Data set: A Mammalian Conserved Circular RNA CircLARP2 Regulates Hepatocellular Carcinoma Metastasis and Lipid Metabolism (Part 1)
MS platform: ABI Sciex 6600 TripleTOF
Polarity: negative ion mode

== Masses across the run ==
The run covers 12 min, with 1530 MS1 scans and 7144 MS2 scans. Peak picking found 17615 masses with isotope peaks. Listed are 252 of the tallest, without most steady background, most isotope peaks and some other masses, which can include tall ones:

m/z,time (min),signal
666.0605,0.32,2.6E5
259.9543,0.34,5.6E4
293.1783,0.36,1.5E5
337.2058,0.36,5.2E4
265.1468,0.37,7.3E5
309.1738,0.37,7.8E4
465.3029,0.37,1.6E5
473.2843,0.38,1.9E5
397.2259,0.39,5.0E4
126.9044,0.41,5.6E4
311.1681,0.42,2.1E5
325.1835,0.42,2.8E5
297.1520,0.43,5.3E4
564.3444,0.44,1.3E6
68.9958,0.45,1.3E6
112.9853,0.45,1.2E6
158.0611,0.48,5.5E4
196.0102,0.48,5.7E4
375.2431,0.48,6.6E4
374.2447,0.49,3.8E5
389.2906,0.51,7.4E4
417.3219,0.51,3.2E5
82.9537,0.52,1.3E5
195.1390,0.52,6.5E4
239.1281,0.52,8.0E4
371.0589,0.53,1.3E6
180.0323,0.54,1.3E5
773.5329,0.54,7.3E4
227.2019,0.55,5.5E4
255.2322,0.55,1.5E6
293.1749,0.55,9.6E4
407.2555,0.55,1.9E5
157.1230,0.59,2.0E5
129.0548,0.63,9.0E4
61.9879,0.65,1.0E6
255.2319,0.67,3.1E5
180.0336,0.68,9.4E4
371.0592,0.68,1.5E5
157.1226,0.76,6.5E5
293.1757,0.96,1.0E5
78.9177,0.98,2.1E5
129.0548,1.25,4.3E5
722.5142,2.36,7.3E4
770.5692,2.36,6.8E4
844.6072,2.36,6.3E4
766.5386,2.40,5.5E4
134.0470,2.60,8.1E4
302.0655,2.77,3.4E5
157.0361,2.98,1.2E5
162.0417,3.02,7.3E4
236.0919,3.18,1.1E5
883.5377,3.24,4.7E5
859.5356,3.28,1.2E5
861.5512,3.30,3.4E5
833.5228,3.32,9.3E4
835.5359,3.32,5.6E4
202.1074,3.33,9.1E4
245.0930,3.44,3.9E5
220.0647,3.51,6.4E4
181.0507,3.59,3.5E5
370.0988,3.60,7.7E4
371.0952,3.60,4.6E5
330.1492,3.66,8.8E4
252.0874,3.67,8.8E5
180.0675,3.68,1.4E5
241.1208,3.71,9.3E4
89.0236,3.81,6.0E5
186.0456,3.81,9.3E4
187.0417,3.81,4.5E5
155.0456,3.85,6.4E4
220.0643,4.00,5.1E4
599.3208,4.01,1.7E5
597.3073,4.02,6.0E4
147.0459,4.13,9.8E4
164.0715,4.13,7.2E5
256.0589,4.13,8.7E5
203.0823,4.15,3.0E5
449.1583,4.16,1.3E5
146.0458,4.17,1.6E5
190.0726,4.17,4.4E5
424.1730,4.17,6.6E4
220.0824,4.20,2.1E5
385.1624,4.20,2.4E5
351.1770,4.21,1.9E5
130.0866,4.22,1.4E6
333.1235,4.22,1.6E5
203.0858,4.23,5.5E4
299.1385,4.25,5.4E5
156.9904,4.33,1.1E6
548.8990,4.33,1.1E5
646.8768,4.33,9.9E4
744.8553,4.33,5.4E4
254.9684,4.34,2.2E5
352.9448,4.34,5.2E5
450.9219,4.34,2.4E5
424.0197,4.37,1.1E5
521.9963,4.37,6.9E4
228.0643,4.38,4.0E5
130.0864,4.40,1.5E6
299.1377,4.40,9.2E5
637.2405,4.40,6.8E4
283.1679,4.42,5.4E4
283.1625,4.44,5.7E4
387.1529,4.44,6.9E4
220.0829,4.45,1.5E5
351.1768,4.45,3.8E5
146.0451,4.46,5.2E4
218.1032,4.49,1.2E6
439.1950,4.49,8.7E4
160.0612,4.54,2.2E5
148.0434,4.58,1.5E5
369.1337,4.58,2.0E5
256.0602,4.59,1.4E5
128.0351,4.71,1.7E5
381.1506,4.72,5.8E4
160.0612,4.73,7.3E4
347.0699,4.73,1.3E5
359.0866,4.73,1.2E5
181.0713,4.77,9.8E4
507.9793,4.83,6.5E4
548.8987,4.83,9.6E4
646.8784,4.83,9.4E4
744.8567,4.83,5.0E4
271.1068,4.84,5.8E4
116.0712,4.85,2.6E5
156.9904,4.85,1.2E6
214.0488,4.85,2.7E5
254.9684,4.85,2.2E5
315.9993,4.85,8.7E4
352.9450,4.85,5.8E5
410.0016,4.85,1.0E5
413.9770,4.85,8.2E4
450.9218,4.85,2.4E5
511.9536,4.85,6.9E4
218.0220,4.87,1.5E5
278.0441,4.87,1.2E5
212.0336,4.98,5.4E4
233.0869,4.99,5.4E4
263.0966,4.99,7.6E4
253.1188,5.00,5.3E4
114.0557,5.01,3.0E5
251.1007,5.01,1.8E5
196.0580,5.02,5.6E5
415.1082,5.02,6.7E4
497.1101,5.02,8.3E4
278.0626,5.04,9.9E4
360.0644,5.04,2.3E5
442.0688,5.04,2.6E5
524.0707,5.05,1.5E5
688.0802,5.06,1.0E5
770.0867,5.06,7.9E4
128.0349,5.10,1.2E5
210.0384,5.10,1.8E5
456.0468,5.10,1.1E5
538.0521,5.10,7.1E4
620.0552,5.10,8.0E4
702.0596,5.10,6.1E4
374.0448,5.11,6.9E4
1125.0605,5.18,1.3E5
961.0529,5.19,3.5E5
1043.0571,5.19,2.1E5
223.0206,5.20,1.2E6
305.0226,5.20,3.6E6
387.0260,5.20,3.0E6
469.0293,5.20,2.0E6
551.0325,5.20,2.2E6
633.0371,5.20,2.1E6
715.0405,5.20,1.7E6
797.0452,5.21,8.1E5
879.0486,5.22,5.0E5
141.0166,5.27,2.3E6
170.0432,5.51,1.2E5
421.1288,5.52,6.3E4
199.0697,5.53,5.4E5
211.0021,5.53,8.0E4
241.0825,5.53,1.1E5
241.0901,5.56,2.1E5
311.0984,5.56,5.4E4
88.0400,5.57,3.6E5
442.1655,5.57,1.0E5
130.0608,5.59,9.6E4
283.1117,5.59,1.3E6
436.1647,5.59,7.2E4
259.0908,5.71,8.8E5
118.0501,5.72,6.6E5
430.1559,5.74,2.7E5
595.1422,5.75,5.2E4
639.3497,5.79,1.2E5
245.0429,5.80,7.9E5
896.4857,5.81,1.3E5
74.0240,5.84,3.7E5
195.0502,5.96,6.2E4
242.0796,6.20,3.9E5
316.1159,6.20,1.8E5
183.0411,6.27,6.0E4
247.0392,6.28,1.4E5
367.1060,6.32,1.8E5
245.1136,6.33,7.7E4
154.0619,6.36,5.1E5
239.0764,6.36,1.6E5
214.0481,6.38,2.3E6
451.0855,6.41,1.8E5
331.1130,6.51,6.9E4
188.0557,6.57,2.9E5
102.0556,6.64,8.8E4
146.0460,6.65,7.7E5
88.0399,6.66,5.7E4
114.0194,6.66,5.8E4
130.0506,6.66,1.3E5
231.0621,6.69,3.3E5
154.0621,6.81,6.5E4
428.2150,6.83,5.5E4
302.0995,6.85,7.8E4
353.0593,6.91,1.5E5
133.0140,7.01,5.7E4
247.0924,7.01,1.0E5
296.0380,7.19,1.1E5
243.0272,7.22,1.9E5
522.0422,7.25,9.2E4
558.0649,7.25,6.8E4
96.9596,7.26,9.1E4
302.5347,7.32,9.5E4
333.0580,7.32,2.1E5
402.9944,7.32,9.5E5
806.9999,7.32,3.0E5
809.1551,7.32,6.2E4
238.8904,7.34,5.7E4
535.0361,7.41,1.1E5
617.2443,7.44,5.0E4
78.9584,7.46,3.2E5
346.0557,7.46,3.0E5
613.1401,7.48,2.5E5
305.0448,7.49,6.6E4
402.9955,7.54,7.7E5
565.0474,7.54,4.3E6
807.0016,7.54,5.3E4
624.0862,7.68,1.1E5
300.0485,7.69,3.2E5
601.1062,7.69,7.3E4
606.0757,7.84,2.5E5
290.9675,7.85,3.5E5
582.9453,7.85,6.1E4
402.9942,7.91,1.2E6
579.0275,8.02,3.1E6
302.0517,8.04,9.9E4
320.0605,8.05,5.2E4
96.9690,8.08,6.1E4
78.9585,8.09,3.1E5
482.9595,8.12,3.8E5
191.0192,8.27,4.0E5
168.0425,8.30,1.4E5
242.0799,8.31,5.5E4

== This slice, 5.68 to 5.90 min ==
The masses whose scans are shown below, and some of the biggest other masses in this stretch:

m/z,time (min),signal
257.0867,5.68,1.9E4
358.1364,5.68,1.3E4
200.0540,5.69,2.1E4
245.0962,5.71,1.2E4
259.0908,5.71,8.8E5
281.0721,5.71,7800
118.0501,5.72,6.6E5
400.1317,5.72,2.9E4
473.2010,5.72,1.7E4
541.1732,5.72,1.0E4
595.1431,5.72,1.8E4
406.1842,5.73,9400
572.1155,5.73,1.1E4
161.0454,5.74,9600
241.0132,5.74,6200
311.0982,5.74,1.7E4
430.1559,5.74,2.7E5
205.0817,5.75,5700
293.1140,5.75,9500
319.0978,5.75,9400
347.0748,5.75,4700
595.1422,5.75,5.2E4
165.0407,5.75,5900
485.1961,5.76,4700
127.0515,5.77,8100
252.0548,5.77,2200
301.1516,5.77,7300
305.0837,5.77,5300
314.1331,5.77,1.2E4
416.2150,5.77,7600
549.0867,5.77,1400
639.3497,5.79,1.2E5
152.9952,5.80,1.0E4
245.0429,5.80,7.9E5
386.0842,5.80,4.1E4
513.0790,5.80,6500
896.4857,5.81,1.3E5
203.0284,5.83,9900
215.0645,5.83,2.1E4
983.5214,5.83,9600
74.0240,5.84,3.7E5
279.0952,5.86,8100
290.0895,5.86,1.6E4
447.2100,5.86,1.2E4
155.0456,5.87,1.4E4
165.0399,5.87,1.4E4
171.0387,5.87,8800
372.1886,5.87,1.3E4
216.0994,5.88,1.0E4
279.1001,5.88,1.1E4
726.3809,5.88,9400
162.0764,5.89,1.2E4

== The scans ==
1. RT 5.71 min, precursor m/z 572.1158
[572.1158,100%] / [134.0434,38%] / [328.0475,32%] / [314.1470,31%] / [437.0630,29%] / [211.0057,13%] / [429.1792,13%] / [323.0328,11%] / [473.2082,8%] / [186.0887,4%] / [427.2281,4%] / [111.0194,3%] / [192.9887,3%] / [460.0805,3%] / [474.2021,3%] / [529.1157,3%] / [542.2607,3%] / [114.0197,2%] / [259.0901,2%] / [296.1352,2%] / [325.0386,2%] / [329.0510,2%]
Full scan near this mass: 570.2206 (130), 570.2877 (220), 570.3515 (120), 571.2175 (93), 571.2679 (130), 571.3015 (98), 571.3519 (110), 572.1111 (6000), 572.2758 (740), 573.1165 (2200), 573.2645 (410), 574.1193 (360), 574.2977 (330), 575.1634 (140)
C19H23N7O12P-; most likely C19H24N7O12P as [M-H]-. No structure assigned.
Assigned peaks:
  m/z 111.0194 C4H3N2O2-
  m/z 114.0197 C4H4NO3-
  m/z 572.1158 C19H23N7O12P- (precursor)
Structure candidates for C19H24N7O12P [M-H]-, most likely first:
  Nc1ncnc2c1ncn2C1OC(CO)C(OP(=O)(O)OCC2OC(n3ccc(=O)[nH]c3=O)C(O)C2O)C1O (0.20)
  Uridylyladenosine, Nc1ncnc2c1ncn2C1OC(COP(=O)(O)OC2C(CO)OC(n3ccc(=O)[nH]c3=O)C2O)C(O)C1O (0.14)
  Nc1ncnc2c1ncn2C1OC(COP(=O)(O)OC2C(O)C(CO)OC2n2ccc(O)nc2=O)C(O)C1O (0.09)
  Nc1ncnc2c1ncn2C1OC(CO)C(O)C1OP(=O)(O)OCC1OC(n2ccc(=O)[nH]c2=O)C(O)C1O (0.07)
  Nc1ncnc2c1ncn2C1OC(COCC2OC(n3ccc(=O)[nH]c3=O)C(O)C2O)C(O)C1OP(=O)(O)O (0.06)
  not listed (0.44)

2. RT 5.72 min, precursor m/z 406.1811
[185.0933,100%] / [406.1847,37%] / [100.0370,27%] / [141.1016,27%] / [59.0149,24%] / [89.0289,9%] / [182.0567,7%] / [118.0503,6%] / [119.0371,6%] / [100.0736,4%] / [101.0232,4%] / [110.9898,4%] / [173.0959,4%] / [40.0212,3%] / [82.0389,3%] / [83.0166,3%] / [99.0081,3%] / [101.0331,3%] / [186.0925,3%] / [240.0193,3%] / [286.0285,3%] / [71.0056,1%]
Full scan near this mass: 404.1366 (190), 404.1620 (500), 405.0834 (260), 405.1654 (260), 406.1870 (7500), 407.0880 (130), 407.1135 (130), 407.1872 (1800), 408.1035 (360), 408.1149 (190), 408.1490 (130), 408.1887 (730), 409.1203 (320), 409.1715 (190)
C16H28N3O9-; most likely C16H29N3O9 as [M-H]-. No structure assigned.
Assigned peaks:
  m/z 59.0149 C2H3O2-
  m/z 118.0503 C4H8NO3-
  m/z 182.0567 C7H8N3O3-
  m/z 185.0933 C8H13N2O3-
  m/z 406.1847 C16H28N3O9- (precursor)

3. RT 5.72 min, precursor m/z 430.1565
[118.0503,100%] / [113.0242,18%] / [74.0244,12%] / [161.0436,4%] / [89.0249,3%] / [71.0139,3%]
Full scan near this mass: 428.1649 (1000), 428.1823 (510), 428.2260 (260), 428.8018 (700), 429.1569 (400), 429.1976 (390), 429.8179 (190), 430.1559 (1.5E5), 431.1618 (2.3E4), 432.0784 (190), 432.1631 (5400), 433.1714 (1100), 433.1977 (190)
Tentative composition C15H28NO13-.
Assigned peaks:
  m/z 74.0244 C2H4NO2-
  m/z 113.0242 C5H5O3-
  m/z 118.0503 C4H8NO3-

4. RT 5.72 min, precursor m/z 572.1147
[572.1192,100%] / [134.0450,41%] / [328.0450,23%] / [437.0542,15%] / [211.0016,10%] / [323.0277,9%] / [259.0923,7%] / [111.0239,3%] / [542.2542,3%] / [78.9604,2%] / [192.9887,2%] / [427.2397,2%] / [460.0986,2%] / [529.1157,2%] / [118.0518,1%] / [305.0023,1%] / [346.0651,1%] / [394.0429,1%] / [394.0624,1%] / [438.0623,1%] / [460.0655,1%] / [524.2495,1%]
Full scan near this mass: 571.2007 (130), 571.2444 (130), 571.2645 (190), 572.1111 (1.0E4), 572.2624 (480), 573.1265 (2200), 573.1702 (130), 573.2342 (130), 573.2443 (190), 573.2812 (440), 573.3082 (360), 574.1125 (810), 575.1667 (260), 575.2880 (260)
Tentatively Nc1ncnc2c1ncn2C1OC(CO)C(OP(=O)(O)OCC2OC(n3ccc(=O)[nH]c3=O)C(O)C2O)C1O or a related isomer (C19H24N7O12P, [M-H]-).
Assigned peaks:
  m/z 134.0450 C4H8NO4-
  m/z 572.1192 C19H23N7O12P- (precursor)
Structure candidates for C19H24N7O12P [M-H]-, most likely first:
  Nc1ncnc2c1ncn2C1OC(CO)C(OP(=O)(O)OCC2OC(n3ccc(=O)[nH]c3=O)C(O)C2O)C1O (0.21)
  Uridylyladenosine, Nc1ncnc2c1ncn2C1OC(COP(=O)(O)OC2C(CO)OC(n3ccc(=O)[nH]c3=O)C2O)C(O)C1O (0.12)
  Nc1ncnc2c1ncn2C1OC(COP(=O)(O)OC2C(O)C(CO)OC2n2ccc(O)nc2=O)C(O)C1O (0.06)
  not listed (0.61)

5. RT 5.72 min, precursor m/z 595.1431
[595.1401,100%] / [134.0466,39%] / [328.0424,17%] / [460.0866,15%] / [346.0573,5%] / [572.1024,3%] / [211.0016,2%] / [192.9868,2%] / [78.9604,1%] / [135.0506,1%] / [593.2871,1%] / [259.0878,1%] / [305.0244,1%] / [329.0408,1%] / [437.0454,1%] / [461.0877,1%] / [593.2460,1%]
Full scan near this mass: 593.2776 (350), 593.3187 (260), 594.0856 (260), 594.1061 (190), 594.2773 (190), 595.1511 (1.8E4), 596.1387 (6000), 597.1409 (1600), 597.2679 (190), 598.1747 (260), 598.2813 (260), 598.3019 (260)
The ion is C20H24N10O10P-.

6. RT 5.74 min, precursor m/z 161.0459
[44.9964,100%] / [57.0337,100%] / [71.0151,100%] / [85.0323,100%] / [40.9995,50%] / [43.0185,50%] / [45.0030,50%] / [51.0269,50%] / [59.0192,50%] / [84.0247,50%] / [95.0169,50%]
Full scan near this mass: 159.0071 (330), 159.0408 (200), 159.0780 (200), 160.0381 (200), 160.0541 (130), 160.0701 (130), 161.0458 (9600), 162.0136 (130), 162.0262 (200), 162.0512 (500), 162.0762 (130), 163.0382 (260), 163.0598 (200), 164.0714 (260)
Tentative composition C6H9O5-. Some main peaks are unassigned, so the spectrum may be mixed.

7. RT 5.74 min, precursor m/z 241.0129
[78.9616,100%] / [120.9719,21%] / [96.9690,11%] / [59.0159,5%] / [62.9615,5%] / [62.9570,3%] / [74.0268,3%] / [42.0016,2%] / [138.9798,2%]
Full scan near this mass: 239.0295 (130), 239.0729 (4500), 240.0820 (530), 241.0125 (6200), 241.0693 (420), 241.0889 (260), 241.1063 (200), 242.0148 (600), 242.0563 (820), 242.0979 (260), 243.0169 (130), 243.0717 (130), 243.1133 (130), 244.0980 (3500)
The ion is C6H10O8P-. A better scan would help confirm this. Some main peaks are unassigned, so the spectrum may be mixed.

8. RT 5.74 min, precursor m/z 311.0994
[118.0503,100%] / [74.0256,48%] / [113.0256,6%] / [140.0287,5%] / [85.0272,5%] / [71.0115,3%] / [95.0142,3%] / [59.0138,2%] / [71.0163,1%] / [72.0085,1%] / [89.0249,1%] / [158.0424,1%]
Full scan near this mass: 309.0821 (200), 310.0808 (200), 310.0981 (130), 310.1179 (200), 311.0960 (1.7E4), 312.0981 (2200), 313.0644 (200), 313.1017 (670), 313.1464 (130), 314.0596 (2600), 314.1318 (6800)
The ion is C11H19O10-. A better scan would help confirm this. Some main peaks are unassigned, so the spectrum may be mixed.

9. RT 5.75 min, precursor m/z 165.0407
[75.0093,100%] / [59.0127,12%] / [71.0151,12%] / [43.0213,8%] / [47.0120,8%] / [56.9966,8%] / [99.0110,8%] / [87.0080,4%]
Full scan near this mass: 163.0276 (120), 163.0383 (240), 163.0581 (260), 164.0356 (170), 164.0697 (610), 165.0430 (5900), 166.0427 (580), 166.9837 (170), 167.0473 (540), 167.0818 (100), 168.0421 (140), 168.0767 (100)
[M-H]- of C5H10O6, probably Xylonic acid, O=C(O)C(O)C(O)C(O)CO.
Assigned peaks:
  m/z 59.0127 C2H3O2- acetate or sugar cross-ring ion
  m/z 75.0093 C2H3O3- (loss of C3H6O3)
Structure candidates for C5H10O6 [M-H]-, most likely first:
  Xylonic acid, O=C(O)C(O)C(O)C(O)CO (0.74)
  not listed (0.26)

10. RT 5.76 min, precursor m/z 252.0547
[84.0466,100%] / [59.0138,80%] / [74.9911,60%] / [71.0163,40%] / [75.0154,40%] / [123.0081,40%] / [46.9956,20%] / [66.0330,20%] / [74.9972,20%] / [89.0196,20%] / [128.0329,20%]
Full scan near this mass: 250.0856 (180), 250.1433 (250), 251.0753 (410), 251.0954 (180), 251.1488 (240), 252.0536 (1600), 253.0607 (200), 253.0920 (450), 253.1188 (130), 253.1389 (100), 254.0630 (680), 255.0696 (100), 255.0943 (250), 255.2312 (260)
Tentative composition C8H14NO6S-.
Assigned peaks:
  m/z 46.9956 CH3S-
  m/z 59.0138 C2H3O2-
  m/z 74.9911 C2H3OS-
  m/z 84.0466 C4H6NO-
Structure candidates for C8H15NO6S [M-H]-, most likely first:
  Ribose-cysteine, O=C(O)C1CSC(C(O)C(O)C(O)CO)N1 (0.46)
  not listed (0.54)

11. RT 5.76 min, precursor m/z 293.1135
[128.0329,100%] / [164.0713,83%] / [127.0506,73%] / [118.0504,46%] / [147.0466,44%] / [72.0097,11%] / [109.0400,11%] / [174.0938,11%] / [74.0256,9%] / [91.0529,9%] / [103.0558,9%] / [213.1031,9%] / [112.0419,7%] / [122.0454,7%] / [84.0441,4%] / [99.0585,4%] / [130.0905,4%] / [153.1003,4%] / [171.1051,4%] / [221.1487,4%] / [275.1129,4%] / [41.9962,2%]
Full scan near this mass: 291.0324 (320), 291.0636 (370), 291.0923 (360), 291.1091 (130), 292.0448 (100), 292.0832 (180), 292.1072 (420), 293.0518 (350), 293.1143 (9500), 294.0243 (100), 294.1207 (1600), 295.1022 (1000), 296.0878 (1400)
The ion is C14H17N2O5-.
Assigned peaks:
  m/z 72.0097 C2H2NO2-
  m/z 74.0256 C2H4NO2-
  m/z 103.0558 C8H7-
  m/z 109.0400 C5H5N2O-
  m/z 118.0504 C4H8NO3-
  m/z 122.0454 C3H8NO4-
  m/z 127.0506 C5H7N2O2-
  m/z 164.0713 C9H10NO2-
  m/z 213.1031 C13H13N2O- (loss of CH4O4)

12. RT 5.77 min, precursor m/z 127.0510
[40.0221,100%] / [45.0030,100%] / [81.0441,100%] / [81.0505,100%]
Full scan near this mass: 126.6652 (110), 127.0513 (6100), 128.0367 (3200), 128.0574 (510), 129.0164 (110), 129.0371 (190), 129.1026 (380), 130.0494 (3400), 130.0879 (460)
Appears at about the same time as scan 11, whose fragments include this mass, so it may be a piece formed before the scan. Without that clue: Tentative composition C5H7N2O2-. A better scan would help confirm this. Some main peaks are unassigned, so the spectrum may be mixed.

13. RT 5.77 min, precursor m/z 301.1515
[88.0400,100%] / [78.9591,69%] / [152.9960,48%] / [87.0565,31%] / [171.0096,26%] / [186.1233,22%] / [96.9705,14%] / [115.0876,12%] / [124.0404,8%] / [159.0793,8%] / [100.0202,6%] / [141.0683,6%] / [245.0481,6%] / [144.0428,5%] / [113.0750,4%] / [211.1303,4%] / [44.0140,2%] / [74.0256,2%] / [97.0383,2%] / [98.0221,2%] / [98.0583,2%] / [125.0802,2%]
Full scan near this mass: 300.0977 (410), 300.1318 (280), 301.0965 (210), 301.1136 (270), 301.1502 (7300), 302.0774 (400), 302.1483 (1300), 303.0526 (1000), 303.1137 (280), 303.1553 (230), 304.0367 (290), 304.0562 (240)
Tentative composition C12H21N4O5-.
Assigned peaks:
  m/z 87.0565 C3H7N2O-
  m/z 88.0400 C3H6NO2-
  m/z 115.0876 C5H11N2O-
  m/z 124.0404 C6H6NO2-
  m/z 186.1233 C8H16N3O2-
Structure candidates for C12H22N4O5 [M-H]-, most likely first:
  CC(N)C(=O)NC(C)C(=O)NC(C)C(=O)NC(C)C(=O)O (0.42)
  Asn-Val-Ala, CC(NC(=O)C(NC(=O)C(N)CC(N)=O)C(C)C)C(=O)O (0.04)
  not listed (0.54)

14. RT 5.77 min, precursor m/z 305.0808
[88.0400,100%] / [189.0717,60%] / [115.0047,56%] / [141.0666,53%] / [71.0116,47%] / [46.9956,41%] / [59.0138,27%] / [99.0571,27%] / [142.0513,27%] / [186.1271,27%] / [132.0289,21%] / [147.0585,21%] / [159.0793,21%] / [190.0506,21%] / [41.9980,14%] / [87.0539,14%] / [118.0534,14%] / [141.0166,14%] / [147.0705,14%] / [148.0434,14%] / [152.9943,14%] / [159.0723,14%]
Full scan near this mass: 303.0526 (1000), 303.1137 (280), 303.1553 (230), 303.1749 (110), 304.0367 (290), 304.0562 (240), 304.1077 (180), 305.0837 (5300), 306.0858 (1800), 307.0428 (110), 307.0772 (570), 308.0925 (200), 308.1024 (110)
By mass alone: 142.0513 C6H8NO3-, 115.0047 C4H3O4-, 99.0571 C4H7N2O-, 88.0400 C3H6NO2-, 59.0138 C2H3O2-. No formula scored well. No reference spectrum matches.

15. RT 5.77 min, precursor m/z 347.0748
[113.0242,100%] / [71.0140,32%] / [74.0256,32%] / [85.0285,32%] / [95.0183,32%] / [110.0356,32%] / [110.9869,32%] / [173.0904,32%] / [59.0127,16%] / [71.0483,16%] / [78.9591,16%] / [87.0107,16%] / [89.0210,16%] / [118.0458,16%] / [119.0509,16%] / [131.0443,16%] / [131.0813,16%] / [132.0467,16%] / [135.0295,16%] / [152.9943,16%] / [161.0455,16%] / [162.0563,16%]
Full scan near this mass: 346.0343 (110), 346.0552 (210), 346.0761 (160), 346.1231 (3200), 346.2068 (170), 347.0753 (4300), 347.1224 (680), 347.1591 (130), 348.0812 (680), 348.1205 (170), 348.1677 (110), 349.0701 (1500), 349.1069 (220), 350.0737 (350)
The ion is C11H20ClO10-. This ion alone may not settle the call.

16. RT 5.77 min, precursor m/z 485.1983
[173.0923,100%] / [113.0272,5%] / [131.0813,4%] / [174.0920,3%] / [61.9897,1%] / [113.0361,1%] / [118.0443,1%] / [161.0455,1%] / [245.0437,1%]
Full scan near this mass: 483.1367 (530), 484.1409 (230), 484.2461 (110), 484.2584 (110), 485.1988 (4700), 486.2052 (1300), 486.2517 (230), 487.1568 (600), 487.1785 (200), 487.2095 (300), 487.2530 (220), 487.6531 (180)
Candidate ion formulas, none certain: C18H33N2O13-, score 0.42. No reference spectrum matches.

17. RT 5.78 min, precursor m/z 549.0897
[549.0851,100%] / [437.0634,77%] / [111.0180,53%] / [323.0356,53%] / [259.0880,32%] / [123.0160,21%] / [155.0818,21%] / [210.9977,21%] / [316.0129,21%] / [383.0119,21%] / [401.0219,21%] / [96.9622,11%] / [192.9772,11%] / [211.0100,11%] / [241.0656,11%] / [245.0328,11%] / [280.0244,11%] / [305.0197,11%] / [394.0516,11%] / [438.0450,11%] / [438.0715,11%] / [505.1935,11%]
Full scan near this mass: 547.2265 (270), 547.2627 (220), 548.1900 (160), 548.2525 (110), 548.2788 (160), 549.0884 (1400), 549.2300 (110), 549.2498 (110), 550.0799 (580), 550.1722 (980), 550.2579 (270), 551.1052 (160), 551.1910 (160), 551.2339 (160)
Tentative composition C18H22N4O14P-.
Assigned peaks:
  m/z 155.0818 C7H11N2O2-
  m/z 438.0715 C17H17N3O9P-
  m/z 549.0851 C18H22N4O14P- (precursor)
Structure candidates for C18H23N4O14P [M-H]-, most likely first:
  Uridylyl-(3',5')-uridine, O=c1ccn(C2OC(COP(=O)(O)OC3C(CO)OC(n4ccc(=O)[nH]c4=O)C3O)C(O)C2O)c(=O)[nH]1 (0.44)
  not listed (0.56)

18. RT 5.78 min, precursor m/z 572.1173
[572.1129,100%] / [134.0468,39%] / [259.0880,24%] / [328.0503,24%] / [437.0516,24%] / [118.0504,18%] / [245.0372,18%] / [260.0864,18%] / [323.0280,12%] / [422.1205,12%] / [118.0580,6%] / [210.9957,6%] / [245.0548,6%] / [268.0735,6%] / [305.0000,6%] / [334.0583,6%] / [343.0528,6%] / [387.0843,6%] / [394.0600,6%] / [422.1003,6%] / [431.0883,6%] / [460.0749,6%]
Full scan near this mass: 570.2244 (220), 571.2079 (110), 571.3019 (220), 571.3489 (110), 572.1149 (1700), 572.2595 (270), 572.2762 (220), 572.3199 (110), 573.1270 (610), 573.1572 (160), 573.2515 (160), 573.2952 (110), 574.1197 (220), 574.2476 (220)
Tentative composition C19H23N7O12P-.
Assigned peaks:
  m/z 118.0504 C4H8NO3-
  m/z 422.1003 C15H17N7O6P-
  m/z 572.1129 C19H23N7O12P- (precursor)
Structure candidates for C19H24N7O12P [M-H]-, most likely first:
  Nc1ncnc2c1ncn2C1OC(CO)C(OP(=O)(O)OCC2OC(n3ccc(=O)[nH]c3=O)C(O)C2O)C1O (0.25)
  Uridylyladenosine, Nc1ncnc2c1ncn2C1OC(COP(=O)(O)OC2C(CO)OC(n3ccc(=O)[nH]c3=O)C2O)C(O)C1O (0.09)
  Nc1ncnc2c1ncn2C1OC(COP(=O)(O)OC2C(O)C(CO)OC2n2ccc(O)nc2=O)C(O)C1O (0.07)
  Nc1ncnc2c1ncn2C1OC(CO)C(O)C1OP(=O)(O)OCC1OC(n2ccc(=O)[nH]c2=O)C(O)C1O (0.04)
  not listed (0.55)

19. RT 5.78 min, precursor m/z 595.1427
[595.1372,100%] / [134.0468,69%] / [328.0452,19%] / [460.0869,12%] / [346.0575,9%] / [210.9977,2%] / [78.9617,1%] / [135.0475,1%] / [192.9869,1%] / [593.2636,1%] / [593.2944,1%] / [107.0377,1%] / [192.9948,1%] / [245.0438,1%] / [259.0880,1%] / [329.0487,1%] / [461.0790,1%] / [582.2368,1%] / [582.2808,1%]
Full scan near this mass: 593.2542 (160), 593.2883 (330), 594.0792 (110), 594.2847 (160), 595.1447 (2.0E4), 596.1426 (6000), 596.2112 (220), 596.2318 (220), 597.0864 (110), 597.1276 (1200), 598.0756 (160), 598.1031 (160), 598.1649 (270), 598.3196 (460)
Tentatively Nc1ncnc2c1ncn2C1OC(COP(=O)(O)OC2C(CO)OC(n3cnc4c(N)ncnc43)C2O)C(O)C1O or a related isomer (C20H25N10O10P, [M-H]-).
Structure candidates for C20H25N10O10P [M-H]-, most likely first:
  Nc1ncnc2c1ncn2C1OC(COP(=O)(O)OC2C(CO)OC(n3cnc4c(N)ncnc43)C2O)C(O)C1O (0.41)
  Nc1ncnc2c1ncn2C1OC(COP(=O)(O)OCC2OC(n3cnc4c(N)ncnc43)C(O)C2O)C(O)C1O (0.09)
  Nc1ncnc2c1ncn2C1OC(COP(=O)(O)OC2C(O)C(CO)OC2n2cnc3c(N)ncnc32)C(O)C1O (0.08)
  COC1OC(n2cnc3c(N)ncnc32)C(O)C1OP(=O)(O)OCC1OC(n2cnc3c(N)ncnc32)C(O)C1O (0.06)
  not listed (0.36)

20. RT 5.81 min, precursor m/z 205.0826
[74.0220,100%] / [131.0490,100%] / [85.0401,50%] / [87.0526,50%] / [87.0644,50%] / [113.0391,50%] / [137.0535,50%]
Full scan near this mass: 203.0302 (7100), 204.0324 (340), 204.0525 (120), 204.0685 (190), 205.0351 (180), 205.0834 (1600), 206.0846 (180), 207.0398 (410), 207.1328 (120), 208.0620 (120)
Tentative composition C7H13N2O5-. Some main peaks are unassigned, so the spectrum may be mixed.

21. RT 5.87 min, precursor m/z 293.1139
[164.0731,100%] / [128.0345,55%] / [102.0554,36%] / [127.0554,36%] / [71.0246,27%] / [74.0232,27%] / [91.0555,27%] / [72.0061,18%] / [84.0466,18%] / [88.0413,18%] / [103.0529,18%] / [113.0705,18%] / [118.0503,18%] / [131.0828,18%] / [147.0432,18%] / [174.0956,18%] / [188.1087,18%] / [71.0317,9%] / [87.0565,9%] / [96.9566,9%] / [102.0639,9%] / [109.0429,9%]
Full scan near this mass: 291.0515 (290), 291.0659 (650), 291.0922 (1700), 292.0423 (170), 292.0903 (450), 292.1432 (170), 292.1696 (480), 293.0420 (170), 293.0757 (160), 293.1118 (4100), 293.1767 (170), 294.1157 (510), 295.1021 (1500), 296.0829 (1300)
The ion is C14H17N2O5-.
Assigned peaks:
  m/z 71.0246 C2H3N2O-
  m/z 84.0466 C4H6NO-
  m/z 87.0565 C3H7N2O-
  m/z 88.0413 C3H6NO2-
  m/z 91.0555 C7H7-
  m/z 102.0554 C4H8NO2-
  m/z 118.0503 C4H8NO3-
  m/z 127.0554 C10H7-
  m/z 128.0345 C5H6NO3-
  m/z 131.0828 C5H11N2O2-
  m/z 188.1087 C12H14NO-

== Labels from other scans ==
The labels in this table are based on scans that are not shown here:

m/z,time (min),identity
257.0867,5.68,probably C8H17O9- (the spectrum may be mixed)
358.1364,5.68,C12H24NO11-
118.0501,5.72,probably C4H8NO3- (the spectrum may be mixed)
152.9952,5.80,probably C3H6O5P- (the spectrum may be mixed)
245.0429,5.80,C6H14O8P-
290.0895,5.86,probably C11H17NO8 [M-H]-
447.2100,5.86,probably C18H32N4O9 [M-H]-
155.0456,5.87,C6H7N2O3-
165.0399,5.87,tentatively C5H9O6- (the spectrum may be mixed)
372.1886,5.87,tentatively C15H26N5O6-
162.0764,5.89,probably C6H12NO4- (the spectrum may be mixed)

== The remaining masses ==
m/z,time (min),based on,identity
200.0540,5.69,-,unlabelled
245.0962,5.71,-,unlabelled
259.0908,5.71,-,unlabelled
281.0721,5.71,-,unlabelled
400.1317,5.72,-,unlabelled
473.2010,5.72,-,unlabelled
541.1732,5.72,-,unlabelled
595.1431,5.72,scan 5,C20H24N10O10P-
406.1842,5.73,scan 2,probably C16H29N3O9 [M-H]-
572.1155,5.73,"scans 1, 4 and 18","tentatively Nc1ncnc2c1ncn2C1OC(CO)C(OP(=O)(O)OCC2OC(n3ccc(=O)[nH]c3=O)C(O)C2O)C1O or an isomer, C19H24N7O12P [M-H]-"
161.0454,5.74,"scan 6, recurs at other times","tentatively C6H9O5- (the spectrum may be mixed) (perhaps background, or a peak's tail)"
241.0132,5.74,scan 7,probably C6H10O8P- (the spectrum may be mixed)
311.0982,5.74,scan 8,probably C11H19O10- (the spectrum may be mixed)
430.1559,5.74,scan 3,tentatively C15H28NO13-
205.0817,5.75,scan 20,tentatively C7H13N2O5- (the spectrum may be mixed)
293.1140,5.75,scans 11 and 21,C14H17N2O5-
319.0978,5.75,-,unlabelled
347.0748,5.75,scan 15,probably C11H20ClO10-
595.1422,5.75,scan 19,"tentatively Nc1ncnc2c1ncn2C1OC(COP(=O)(O)OC2C(CO)OC(n3cnc4c(N)ncnc43)C2O)C(O)C1O or an isomer, C20H25N10O10P [M-H]-"
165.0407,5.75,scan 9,"likely Xylonic acid, C5H10O6 [M-H]-"
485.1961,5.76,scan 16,unlabelled
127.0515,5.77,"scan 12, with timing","C5H7N2O2-, probably an in-source fragment of the molecule that gives 293.1140 (C14H17N2O5-)"
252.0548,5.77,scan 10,tentatively C8H14NO6S-
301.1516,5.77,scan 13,tentatively C12H21N4O5-
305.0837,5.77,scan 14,unlabelled
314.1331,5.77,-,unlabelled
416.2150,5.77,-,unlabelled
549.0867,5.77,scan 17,tentatively C18H22N4O14P-
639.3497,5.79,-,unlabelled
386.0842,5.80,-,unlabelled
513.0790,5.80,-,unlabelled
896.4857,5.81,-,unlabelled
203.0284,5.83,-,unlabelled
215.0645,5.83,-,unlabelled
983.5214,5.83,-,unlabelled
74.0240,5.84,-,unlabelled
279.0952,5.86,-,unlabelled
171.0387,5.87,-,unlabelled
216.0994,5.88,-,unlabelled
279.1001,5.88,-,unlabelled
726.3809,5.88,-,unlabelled